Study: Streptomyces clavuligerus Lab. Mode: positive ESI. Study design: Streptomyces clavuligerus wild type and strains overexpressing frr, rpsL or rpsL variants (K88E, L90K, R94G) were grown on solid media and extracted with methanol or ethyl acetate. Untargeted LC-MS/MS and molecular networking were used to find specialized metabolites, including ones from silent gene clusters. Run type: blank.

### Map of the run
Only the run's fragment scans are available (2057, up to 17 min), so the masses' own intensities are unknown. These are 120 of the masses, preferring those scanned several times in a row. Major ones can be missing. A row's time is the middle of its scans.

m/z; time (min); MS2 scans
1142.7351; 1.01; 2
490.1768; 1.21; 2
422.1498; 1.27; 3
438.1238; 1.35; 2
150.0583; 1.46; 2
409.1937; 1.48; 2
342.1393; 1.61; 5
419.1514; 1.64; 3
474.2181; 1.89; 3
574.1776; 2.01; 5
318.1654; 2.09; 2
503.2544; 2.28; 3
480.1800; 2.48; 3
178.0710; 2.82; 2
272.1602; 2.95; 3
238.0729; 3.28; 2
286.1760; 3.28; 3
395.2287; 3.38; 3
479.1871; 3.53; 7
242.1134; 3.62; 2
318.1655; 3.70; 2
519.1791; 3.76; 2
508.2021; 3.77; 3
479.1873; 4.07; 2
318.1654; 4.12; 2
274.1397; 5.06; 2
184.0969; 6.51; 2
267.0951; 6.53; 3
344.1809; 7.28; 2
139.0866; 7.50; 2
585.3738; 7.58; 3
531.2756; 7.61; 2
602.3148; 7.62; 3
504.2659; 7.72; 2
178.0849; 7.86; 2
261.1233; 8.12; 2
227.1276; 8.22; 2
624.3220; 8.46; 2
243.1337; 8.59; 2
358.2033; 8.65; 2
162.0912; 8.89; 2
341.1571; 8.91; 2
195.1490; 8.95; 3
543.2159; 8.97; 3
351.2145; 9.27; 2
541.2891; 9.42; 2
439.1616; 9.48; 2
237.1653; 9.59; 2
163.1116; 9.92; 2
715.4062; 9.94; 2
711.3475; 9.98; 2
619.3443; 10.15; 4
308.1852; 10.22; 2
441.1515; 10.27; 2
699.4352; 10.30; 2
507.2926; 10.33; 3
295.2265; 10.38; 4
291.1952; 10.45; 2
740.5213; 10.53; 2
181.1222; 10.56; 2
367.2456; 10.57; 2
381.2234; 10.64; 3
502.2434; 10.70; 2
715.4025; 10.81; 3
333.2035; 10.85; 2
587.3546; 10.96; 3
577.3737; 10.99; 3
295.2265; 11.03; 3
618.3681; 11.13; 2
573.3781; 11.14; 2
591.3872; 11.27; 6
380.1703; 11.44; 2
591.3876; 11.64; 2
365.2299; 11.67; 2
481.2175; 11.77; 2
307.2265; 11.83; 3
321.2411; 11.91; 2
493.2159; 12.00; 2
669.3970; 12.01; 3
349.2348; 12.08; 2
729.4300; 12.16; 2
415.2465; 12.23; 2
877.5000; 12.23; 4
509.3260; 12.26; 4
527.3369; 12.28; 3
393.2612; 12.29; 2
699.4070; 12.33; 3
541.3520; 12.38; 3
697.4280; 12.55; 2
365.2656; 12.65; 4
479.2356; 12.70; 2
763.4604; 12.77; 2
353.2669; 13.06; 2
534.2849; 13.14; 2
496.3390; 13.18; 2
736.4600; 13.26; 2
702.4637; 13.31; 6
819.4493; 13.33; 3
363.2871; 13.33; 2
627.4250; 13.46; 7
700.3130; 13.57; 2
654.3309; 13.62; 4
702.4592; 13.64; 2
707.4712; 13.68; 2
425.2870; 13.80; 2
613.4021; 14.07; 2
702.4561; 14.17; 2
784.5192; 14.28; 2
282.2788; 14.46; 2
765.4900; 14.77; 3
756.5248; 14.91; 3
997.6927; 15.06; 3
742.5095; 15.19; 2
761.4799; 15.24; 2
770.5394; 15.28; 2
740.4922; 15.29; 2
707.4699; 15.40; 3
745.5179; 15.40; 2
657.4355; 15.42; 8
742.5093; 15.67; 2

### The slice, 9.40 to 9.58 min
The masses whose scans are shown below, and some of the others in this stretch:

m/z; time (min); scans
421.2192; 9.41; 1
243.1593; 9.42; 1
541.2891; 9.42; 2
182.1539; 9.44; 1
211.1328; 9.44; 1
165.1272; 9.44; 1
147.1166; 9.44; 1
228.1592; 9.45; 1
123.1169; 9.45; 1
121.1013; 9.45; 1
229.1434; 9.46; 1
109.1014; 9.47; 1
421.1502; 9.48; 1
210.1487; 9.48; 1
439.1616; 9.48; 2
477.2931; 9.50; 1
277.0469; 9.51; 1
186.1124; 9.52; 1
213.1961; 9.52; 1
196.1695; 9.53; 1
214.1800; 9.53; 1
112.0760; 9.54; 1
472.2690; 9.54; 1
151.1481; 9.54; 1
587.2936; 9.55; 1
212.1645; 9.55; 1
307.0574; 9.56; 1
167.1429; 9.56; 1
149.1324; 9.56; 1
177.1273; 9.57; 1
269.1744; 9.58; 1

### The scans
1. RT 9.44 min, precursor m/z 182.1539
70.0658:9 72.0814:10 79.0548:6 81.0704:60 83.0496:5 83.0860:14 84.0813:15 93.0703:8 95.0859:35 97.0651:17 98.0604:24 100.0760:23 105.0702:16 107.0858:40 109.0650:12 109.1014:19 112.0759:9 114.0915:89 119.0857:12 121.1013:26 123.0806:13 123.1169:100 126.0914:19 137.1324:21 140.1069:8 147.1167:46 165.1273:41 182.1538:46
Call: The ion is C11H20NO+. Confidence 0.99.
Fragment ions: 70.0658 = C4H8N+ (loss of C7H12O); 72.0814 = C4H10N+ (loss of C7H10O); 79.0548 = C6H7+ (loss of C5H13NO); 81.0704 = C6H9+ (loss of C5H11NO); 83.0496 = C5H7O+ (loss of C6H13N); 83.0860 = C6H11+ (loss of C5H9NO); 84.0813 = C5H10N+ (loss of C6H10O); 93.0703 = C7H9+ (loss of C4H11NO); 95.0859 = C7H11+ (loss of C4H9NO); 97.0651 = C6H9O+ (loss of C5H11N); 98.0604 = C5H8NO+ (loss of C6H12); 100.0760 = C5H10NO+ (loss of C6H10); 105.0702 = C8H9+; 107.0858 = C8H11+ (loss of C3H9NO); 109.0650 = C7H9O+ (loss of C4H11N); 109.1014 = C8H13+ (loss of C3H7NO); 112.0759 = C6H10NO+ (loss of C5H10); 114.0915 = C6H12NO+ (loss of C5H8); 119.0857 = C9H11+; 121.1013 = C9H13+ (loss of C2H7NO); 123.0806 = C8H11O+ (loss of C3H9N); 123.1169 = C9H15+ (loss of C2H5NO); 126.0914 = C7H12NO+ (loss of C4H8); 137.1324 = C10H17+ (loss of CH3NO); 140.1069 = C8H14NO+ (loss of C3H6); 147.1167 = C11H15+ (loss of H2O + NH3); 165.1273 = C11H17O+ (loss of NH3); 182.1538 = C11H20NO+ precursor

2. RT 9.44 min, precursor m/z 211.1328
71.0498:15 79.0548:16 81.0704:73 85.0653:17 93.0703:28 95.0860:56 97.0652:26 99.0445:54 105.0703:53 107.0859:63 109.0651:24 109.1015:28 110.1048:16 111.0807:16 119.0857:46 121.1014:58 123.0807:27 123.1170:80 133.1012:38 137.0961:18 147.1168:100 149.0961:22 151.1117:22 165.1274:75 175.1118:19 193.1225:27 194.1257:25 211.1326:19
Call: The ion is C12H19O3+. Confidence 1.00.
Fragment ions: 71.0498 = C4H7O+ (loss of C8H12O2); 79.0548 = C6H7+ (loss of C6H12O3); 81.0704 = C6H9+ (loss of C6H10O3); 85.0653 = C5H9O+ (loss of C7H10O2); 93.0703 = C7H9+ (loss of C5H10O3); 95.0860 = C7H11+ (loss of C5H8O3); 97.0652 = C6H9O+ (loss of C6H10O2); 99.0445 = C5H7O2+ (loss of C7H12O); 105.0703 = C8H9+ (loss of C4H10O3); 107.0859 = C8H11+ (loss of C4H8O3); 109.0651 = C7H9O+ (loss of C5H10O2); 109.1015 = C8H13+ (loss of C4H6O3); 111.0807 = C7H11O+ (loss of C5H8O2); 119.0857 = C9H11+ (loss of C3H8O3); 121.1014 = C9H13+ (loss of C3H6O3); 123.0807 = C8H11O+ (loss of C4H8O2); 123.1170 = C9H15+ (loss of C3H4O3); 133.1012 = C10H13+ (loss of C2H6O3); 137.0961 = C9H13O+ (loss of C3H6O2); 147.1168 = C11H15+ (loss of CH2O2 + H2O); 149.0961 = C10H13O+ (loss of C2H6O2); 151.1117 = C10H15O+ (loss of C2H4O2); 165.1274 = C11H17O+ (loss of CH2O2); 175.1118 = C12H15O+ (loss of 2 H2O); 193.1225 = C12H17O2+ (loss of H2O); 211.1326 = C12H19O3+ precursor

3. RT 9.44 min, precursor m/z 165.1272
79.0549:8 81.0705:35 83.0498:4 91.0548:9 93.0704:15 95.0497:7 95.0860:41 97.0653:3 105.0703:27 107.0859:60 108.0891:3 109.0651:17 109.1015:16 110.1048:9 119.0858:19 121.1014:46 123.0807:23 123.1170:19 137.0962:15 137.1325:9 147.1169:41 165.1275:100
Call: The ion is C11H17O+. Confidence 1.00.
Fragment ions: 79.0549 = C6H7+ (loss of C5H10O); 81.0705 = C6H9+ (loss of C5H8O); 83.0498 = C5H7O+ (loss of C6H10); 91.0548 = C7H7+ (loss of C4H10O); 93.0704 = C7H9+ (loss of C4H8O); 95.0497 = C6H7O+ (loss of C5H10); 95.0860 = C7H11+ (loss of C4H6O); 97.0653 = C6H9O+ (loss of C5H8); 105.0703 = C8H9+ (loss of C3H8O); 107.0859 = C8H11+ (loss of C3H6O); 109.0651 = C7H9O+ (loss of C4H8); 109.1015 = C8H13+ (loss of C3H4O); 119.0858 = C9H11+ (loss of C2H6O); 121.1014 = C9H13+ (loss of C2H4O); 123.0807 = C8H11O+ (loss of C3H6); 123.1170 = C9H15+ (loss of C2H2O); 137.0962 = C9H13O+ (loss of C2H4); 137.1325 = C10H17+ (loss of CO); 147.1169 = C11H15+ (loss of H2O); 165.1275 = C11H17O+ precursor

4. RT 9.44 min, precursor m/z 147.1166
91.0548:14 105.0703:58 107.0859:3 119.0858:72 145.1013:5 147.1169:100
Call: The ion is C11H15+. Confidence 1.00.
Fragment ions: 91.0548 = C7H7+ (loss of C4H8); 105.0703 = C8H9+ (loss of C3H6); 107.0859 = C8H11+ (loss of C3H4); 119.0858 = C9H11+ (loss of C2H4); 147.1169 = C11H15+ precursor

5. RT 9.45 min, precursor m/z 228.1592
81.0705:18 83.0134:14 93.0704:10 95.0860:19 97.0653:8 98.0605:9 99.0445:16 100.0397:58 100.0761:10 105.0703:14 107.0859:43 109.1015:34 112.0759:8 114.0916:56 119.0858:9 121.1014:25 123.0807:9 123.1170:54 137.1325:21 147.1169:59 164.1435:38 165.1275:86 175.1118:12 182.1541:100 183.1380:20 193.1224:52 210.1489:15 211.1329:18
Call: The ion is C12H22NO3+. Confidence 1.00.
Fragment ions: 81.0705 = C6H9+ (loss of C6H13NO3); 83.0134 = C4H3O2+ (loss of C8H19NO); 93.0704 = C7H9+ (loss of C5H13NO3); 95.0860 = C7H11+ (loss of C5H11NO3); 97.0653 = C6H9O+ (loss of C6H13NO2); 98.0605 = C5H8NO+ (loss of C7H14O2); 99.0445 = C5H7O2+ (loss of C7H15NO); 100.0397 = C4H6NO2+ (loss of C8H16O); 100.0761 = C5H10NO+ (loss of C7H12O2); 105.0703 = C8H9+; 107.0859 = C8H11+ (loss of C4H11NO3); 109.1015 = C8H13+ (loss of C4H9NO3); 112.0759 = C6H10NO+ (loss of C6H12O2); 114.0916 = C6H12NO+ (loss of C6H10O2); 119.0858 = C9H11+; 121.1014 = C9H13+ (loss of C3H9NO3); 123.0807 = C8H11O+ (loss of C4H11NO2); 123.1170 = C9H15+ (loss of C3H7NO3); 137.1325 = C10H17+ (loss of C2H5NO3); 147.1169 = C11H15+; 164.1435 = C11H18N+ (loss of CH2O2 + H2O); 165.1275 = C11H17O+ (loss of CH5NO2); 175.1118 = C12H15O+ (loss of 2 H2O + NH3); 182.1541 = C11H20NO+ (loss of CH2O2); 183.1380 = C11H19O2+ (loss of CH3NO); 193.1224 = C12H17O2+ (loss of H2O + NH3); 210.1489 = C12H20NO2+ (loss of H2O); 211.1329 = C12H19O3+ (loss of NH3)

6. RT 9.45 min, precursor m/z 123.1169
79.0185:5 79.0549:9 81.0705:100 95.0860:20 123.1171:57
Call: The ion is C9H15+. Confidence 1.00.
Fragment ions: 79.0549 = C6H7+ (loss of C3H8); 81.0705 = C6H9+ (loss of C3H6); 95.0860 = C7H11+ (loss of C2H4); 123.1171 = C9H15+ precursor

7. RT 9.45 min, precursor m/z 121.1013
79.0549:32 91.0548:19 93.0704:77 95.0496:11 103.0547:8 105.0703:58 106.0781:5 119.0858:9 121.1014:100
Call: The ion is C9H13+. Confidence 1.00.
Fragment ions: 79.0549 = C6H7+ (loss of C3H6); 91.0548 = C7H7+ (loss of C2H6); 93.0704 = C7H9+ (loss of C2H4); 105.0703 = C8H9+ (loss of CH4); 121.1014 = C9H13+ precursor

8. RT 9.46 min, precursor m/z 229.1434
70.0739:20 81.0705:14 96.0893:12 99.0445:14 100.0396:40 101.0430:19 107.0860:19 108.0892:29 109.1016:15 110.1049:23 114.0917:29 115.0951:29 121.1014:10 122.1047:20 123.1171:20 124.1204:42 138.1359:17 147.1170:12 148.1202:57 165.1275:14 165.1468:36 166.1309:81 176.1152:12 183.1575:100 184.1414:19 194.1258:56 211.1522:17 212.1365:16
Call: The ion is C12H21O4+. This ion alone may not settle the call. Some main peaks are unassigned, so the spectrum may be mixed.

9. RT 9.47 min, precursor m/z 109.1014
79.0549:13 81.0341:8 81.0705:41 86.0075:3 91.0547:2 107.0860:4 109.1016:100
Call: The ion is C8H13+. Confidence 0.98.
Fragment ions: 79.0549 = C6H7+ (loss of C2H6); 81.0705 = C6H9+ (loss of C2H4); 109.1016 = C8H13+ precursor

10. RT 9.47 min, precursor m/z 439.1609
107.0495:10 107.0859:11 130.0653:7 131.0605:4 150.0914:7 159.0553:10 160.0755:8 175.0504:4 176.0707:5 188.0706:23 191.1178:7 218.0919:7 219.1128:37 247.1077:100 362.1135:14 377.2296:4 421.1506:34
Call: Tentatively O-thaxtomin A, CN1C(=O)C(O)(Cc2ccccc2O)N(C)C(=O)C1Cc1c[nH]c2cccc([N+](=O)[O-])c12 or a related isomer (C22H22N4O6, [M+H]+). Confidence 0.51.
Fragment ions: 107.0495 = C7H7O+; 107.0859 = C8H11+; 130.0653 = C9H8N+; 131.0605 = C8H7N2+; 150.0914 = C9H12NO+; 159.0553 = C9H7N2O+; 160.0755 = C10H10NO+; 175.0504 = C9H7N2O2+; 176.0707 = C10H10NO2+; 188.0706 = C11H10NO2+; 191.1178 = C11H15N2O+; 218.0919 = C11H12N3O2+; 219.1128 = C12H15N2O2+; 247.1077 = C13H15N2O3+ (loss of C9H8N2O3); 362.1135 = C20H16N3O4+ (loss of C2H7NO2); 421.1506 = C22H21N4O5+ (loss of H2O)

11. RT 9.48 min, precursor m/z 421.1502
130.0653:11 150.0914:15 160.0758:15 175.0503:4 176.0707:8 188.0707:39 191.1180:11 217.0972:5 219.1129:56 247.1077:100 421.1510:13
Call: Elutes with scan 10, and the two masses fit one molecule, C22H22N4O6, as [M+H]+ there and [M+H-H2O]+ here. Without that clue: C22H20N4O5, [M+H]+, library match (level 2). SMILES CN1C(=O)C(Cc2c[nH]c3cccc([N+](=O)[O-])c23)N(C)C(=O)C1=Cc1cccc(O)c1.
Fragment ions: 130.0653 = C9H8N+ indolylmethyl (quinolinium); 150.0914 = C9H12NO+; 160.0758 = C10H10NO+; 175.0503 = C9H7N2O2+; 176.0707 = C10H10NO2+; 188.0707 = C11H10NO2+; 191.1180 = C11H15N2O+; 217.0972 = C12H13N2O2+; 219.1129 = C12H15N2O2+; 247.1077 = C13H15N2O3+ (loss of C9H6N2O2); 421.1510 = C22H21N4O5+ precursor

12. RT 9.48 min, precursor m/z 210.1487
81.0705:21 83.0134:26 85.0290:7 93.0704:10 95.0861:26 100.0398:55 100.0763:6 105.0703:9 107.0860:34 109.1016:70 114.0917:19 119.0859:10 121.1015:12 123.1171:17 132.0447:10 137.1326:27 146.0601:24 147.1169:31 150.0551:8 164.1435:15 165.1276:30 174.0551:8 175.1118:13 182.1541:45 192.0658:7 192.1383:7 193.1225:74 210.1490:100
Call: The ion is C12H20NO2+. Confidence 0.93.
Fragment ions: 81.0705 = C6H9+ (loss of C6H11NO2); 83.0134 = C4H3O2+ (loss of C8H17N); 85.0290 = C4H5O2+ (loss of C8H15N); 93.0704 = C7H9+ (loss of C5H11NO2); 95.0861 = C7H11+ (loss of C5H9NO2); 100.0398 = C4H6NO2+ (loss of C8H14); 100.0763 = C5H10NO+ (loss of C7H10O); 105.0703 = C8H9+ (loss of C4H11NO2); 107.0860 = C8H11+ (loss of C4H9NO2); 109.1016 = C8H13+ (loss of C4H7NO2); 114.0917 = C6H12NO+ (loss of C6H8O); 119.0859 = C9H11+ (loss of C3H9NO2); 121.1015 = C9H13+ (loss of C3H7NO2); 123.1171 = C9H15+ (loss of C3H5NO2); 137.1326 = C10H17+ (loss of C2H3NO2); 147.1169 = C11H15+ (loss of CH5NO2); 164.1435 = C11H18N+ (loss of CH2O2); 165.1276 = C11H17O+ (loss of CH3NO); 175.1118 = C12H15O+ (loss of H2O + NH3); 182.1541 = C11H20NO+ (loss of CO); 192.1383 = C12H18NO+ (loss of H2O); 193.1225 = C12H17O2+ (loss of NH3); 210.1490 = C12H20NO2+ precursor

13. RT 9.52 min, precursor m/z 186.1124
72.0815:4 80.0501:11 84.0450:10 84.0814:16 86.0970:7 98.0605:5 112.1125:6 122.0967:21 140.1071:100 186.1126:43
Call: The ion is C9H16NO3+. Confidence 1.00.
Fragment ions: 72.0815 = C4H10N+ (loss of C5H6O3); 80.0501 = C5H6N+ (loss of C4H10O3); 84.0450 = C4H6NO+ (loss of C5H10O2); 84.0814 = C5H10N+ (loss of C4H6O3); 86.0970 = C5H12N+ (loss of C4H4O3); 98.0605 = C5H8NO+ (loss of C4H8O2); 112.1125 = C7H14N+ (loss of C2H2O3); 122.0967 = C8H12N+ (loss of CH2O2 + H2O); 140.1071 = C8H14NO+ (loss of CH2O2); 186.1126 = C9H16NO3+ precursor

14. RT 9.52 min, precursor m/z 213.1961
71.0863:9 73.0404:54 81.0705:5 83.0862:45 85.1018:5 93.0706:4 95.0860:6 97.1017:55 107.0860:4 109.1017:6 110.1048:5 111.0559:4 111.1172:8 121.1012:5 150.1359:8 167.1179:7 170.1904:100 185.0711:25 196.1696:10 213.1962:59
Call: Likely formula C12H24N2O ([M+H]+, ion C12H25N2O+). Confidence 0.96.
Ranked candidates for C12H24N2O [M+H]+: C=CCCCCCCCCCNC(N)=O (in silico): 0.17; none of these: 0.83
Fragment ions: 71.0863 = C5H11+ (loss of C7H14N2O); 73.0404 = C2H5N2O+ (loss of C10H20); 81.0705 = C6H9+ (loss of C6H16N2O); 83.0862 = C6H11+ (loss of C6H14N2O); 85.1018 = C6H13+ (loss of C6H12N2O); 93.0706 = C7H9+; 95.0860 = C7H11+ (loss of C5H14N2O); 97.1017 = C7H13+ (loss of C5H12N2O); 107.0860 = C8H11+; 109.1017 = C8H13+ (loss of C4H12N2O); 111.1172 = C8H15+ (loss of C4H10N2O); 121.1012 = C9H13+; 170.1904 = C11H24N+ (loss of HNCO); 196.1696 = C12H22NO+ (loss of NH3); 213.1962 = C12H25N2O+ precursor

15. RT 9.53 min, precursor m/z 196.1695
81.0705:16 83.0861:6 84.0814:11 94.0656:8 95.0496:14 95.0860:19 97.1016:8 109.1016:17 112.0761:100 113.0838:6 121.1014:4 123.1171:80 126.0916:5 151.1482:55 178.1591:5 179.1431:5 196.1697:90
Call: Comes out with scan 14, and together they fit one molecule, C12H24N2O, as [M+H]+ there and [M+H-NH3]+ here. So this ion is probably C12H22NO+.
Fragment ions: 81.0705 = C6H9+ (loss of C6H13NO); 83.0861 = C6H11+ (loss of C6H11NO); 84.0814 = C5H10N+ (loss of C7H12O); 94.0656 = C6H8N+ (loss of C6H14O); 95.0496 = C6H7O+ (loss of C6H15N); 95.0860 = C7H11+ (loss of C5H11NO); 97.1016 = C7H13+ (loss of C5H9NO); 109.1016 = C8H13+ (loss of C4H9NO); 112.0761 = C6H10NO+ (loss of C6H12); 121.1014 = C9H13+ (loss of C3H9NO); 123.1171 = C9H15+ (loss of C3H7NO); 126.0916 = C7H12NO+ (loss of C5H10); 151.1482 = C11H19+ (loss of CH3NO); 178.1591 = C12H20N+ (loss of H2O); 179.1431 = C12H19O+ (loss of NH3); 196.1697 = C12H22NO+ precursor

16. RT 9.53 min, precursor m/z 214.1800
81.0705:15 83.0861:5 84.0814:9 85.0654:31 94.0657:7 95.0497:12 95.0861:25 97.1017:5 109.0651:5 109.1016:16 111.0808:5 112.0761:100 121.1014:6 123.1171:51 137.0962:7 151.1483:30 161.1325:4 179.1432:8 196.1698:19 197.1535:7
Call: The ion is C12H24NO2+. Confidence 0.98.
Fragment ions: 81.0705 = C6H9+ (loss of C6H15NO2); 83.0861 = C6H11+ (loss of C6H13NO2); 84.0814 = C5H10N+ (loss of C7H14O2); 85.0654 = C5H9O+ (loss of C7H15NO); 94.0657 = C6H8N+; 95.0497 = C6H7O+; 95.0861 = C7H11+ (loss of C5H13NO2); 97.1017 = C7H13+ (loss of C5H11NO2); 109.0651 = C7H9O+; 109.1016 = C8H13+ (loss of C4H11NO2); 111.0808 = C7H11O+ (loss of C5H13NO); 112.0761 = C6H10NO+ (loss of C6H14O); 121.1014 = C9H13+; 123.1171 = C9H15+ (loss of C3H9NO2); 137.0962 = C9H13O+; 151.1483 = C11H19+ (loss of CH5NO2); 161.1325 = C12H17+ (loss of 2 H2O + NH3); 179.1432 = C12H19O+ (loss of H2O + NH3); 196.1698 = C12H22NO+ (loss of H2O); 197.1535 = C12H21O2+ (loss of NH3)

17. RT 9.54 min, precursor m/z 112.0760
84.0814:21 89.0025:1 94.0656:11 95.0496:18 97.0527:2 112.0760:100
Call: The ion is C6H10NO+. Confidence 1.00.
Fragment ions: 84.0814 = C5H10N+ (loss of CO); 94.0656 = C6H8N+ (loss of H2O); 95.0496 = C6H7O+ (loss of NH3); 112.0760 = C6H10NO+ precursor

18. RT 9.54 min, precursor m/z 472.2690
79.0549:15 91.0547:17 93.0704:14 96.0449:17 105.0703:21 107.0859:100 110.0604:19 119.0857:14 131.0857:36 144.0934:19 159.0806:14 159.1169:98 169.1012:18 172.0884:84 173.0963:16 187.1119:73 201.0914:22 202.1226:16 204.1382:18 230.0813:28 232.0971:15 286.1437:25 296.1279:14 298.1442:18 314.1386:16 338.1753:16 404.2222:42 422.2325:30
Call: The ion is C27H38NO6+. Confidence 0.97.
Fragment ions: 79.0549 = C6H7+; 91.0547 = C7H7+; 93.0704 = C7H9+; 96.0449 = C5H6NO+; 105.0703 = C8H9+; 107.0859 = C8H11+; 110.0604 = C6H8NO+; 119.0857 = C9H11+; 131.0857 = C10H11+; 144.0934 = C11H12+•; 159.0806 = C11H11O+; 159.1169 = C12H15+; 169.1012 = C13H13+; 172.0884 = C12H12O+•; 173.0963 = C12H13O+; 187.1119 = C13H15O+; 201.0914 = C13H13O2+; 202.1226 = C13H16NO+; 204.1382 = C13H18NO+; 230.0813 = C13H12NO3+; 232.0971 = C13H14NO3+; 286.1437 = C17H20NO3+ (loss of C10H18O3); 296.1279 = C18H18NO3+ (loss of C9H20O3); 298.1442 = C18H20NO3+ (loss of C9H18O3); 314.1386 = C18H20NO4+ (loss of C9H18O2); 338.1753 = C21H24NO3+ (loss of C6H14O3); 404.2222 = C26H30NO3+; 422.2325 = C26H32NO4+

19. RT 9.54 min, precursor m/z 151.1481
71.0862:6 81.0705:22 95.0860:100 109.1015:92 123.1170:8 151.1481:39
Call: The ion is C11H19+. Confidence 1.00.
Fragment ions: 71.0862 = C5H11+ (loss of C6H8); 81.0705 = C6H9+ (loss of C5H10); 95.0860 = C7H11+ (loss of C4H8); 109.1015 = C8H13+ (loss of C3H6); 123.1170 = C9H15+ (loss of C2H4); 151.1481 = C11H19+ precursor

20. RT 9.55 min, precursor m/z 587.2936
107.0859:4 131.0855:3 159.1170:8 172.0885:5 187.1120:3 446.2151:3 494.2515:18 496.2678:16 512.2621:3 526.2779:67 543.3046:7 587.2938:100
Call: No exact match. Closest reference: Geldanamycin, COc1c(O)cc2c(O)c1C=C(C)CC(OC)C(O)C(C)C=C(C)C(OC(N)=O)C(OC)C=CC=C(C)C(=O)N2 ([M+Na]+ 583.2626), shifted by +4.0313 (+H4). So [M+Na]+ of C29H44N2O9. Suggests four more hydrogens. The scaffold is a hypothesis.
Fragment ions: 107.0859 = C8H11+; 131.0855 = C10H11+; 159.1170 = C12H15+; 187.1120 = C13H15O+; 446.2151 = C22H33NNaO7+ (loss of C7H11NO2); 494.2515 = C27H37NNaO6+ (loss of C2H7NO3); 496.2678 = C27H39NNaO6+ (loss of C2H5NO3); 512.2621 = C27H39NNaO7+ (loss of C2H5NO2); 526.2779 = C28H41NNaO7+ (loss of CH3NO2); 543.3046 = C28H44N2NaO7+ (loss of CO2); 587.2938 = C29H44N2NaO9+ precursor

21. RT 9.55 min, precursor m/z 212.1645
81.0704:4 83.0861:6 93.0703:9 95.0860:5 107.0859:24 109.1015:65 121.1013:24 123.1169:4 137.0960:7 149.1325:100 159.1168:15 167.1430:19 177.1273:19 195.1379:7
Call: The ion is C12H22NO2+. Confidence 1.00.
Fragment ions: 81.0704 = C6H9+ (loss of C6H13NO2); 83.0861 = C6H11+ (loss of C6H11NO2); 93.0703 = C7H9+ (loss of C5H13NO2); 95.0860 = C7H11+ (loss of C5H11NO2); 107.0859 = C8H11+ (loss of C4H11NO2); 109.1015 = C8H13+ (loss of C4H9NO2); 121.1013 = C9H13+ (loss of C3H9NO2); 123.1169 = C9H15+ (loss of C3H7NO2); 137.0960 = C9H13O+ (loss of C3H9NO); 149.1325 = C11H17+ (loss of CH5NO2); 159.1168 = C12H15+ (loss of 2 H2O + NH3); 167.1430 = C11H19O+ (loss of CH3NO); 177.1273 = C12H17O+ (loss of H2O + NH3); 195.1379 = C12H19O2+ (loss of NH3)

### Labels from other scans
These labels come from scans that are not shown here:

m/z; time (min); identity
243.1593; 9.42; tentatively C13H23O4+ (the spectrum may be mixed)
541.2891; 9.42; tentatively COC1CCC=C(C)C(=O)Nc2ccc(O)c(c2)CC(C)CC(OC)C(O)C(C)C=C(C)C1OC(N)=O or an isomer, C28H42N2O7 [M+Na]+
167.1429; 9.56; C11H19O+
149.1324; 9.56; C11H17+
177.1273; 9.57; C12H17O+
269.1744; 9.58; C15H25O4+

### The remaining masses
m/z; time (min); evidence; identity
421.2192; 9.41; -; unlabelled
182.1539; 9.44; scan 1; C11H20NO+
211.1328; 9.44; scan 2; C12H19O3+
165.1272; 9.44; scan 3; C11H17O+
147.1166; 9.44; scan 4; C11H15+
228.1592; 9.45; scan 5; C12H22NO3+
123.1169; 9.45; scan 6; C9H15+
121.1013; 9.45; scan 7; C9H13+
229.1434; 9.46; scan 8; probably C12H21O4+ (the spectrum may be mixed)
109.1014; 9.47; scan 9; C8H13+
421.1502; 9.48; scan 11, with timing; putatively CN1C(=O)C(Cc2c[nH]c3cccc([N+](=O)[O-])c23)N(C)C(=O)C1=Cc1cccc(O)c1, C22H20N4O5 [M+H]+, though it may just be [M+H-H2O]+ of the molecule that gives 439.1616 (tentatively O-thaxtomin A or an isomer)
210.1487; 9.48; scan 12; C12H20NO2+
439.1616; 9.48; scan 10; tentatively O-thaxtomin A or an isomer, C22H22N4O6 [M+H]+
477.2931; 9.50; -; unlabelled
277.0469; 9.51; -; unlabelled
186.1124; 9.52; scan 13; C9H16NO3+
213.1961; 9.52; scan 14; probably C12H24N2O [M+H]+
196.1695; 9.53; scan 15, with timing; probably [M+H-NH3]+ of the molecule that gives 213.1961 (C12H24N2O)
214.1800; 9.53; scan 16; C12H24NO2+
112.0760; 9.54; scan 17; C6H10NO+
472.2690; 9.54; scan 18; C27H38NO6+
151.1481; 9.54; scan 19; C11H19+
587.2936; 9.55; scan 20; probably C29H44N2O9 [M+Na]+
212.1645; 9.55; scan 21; C12H22NO2+
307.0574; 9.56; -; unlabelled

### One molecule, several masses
- At 9.52 min, 2 masses probably come from one molecule, C12H24N2O: 213.1961 [M+H]+ and 196.1695 [M+H-NH3]+.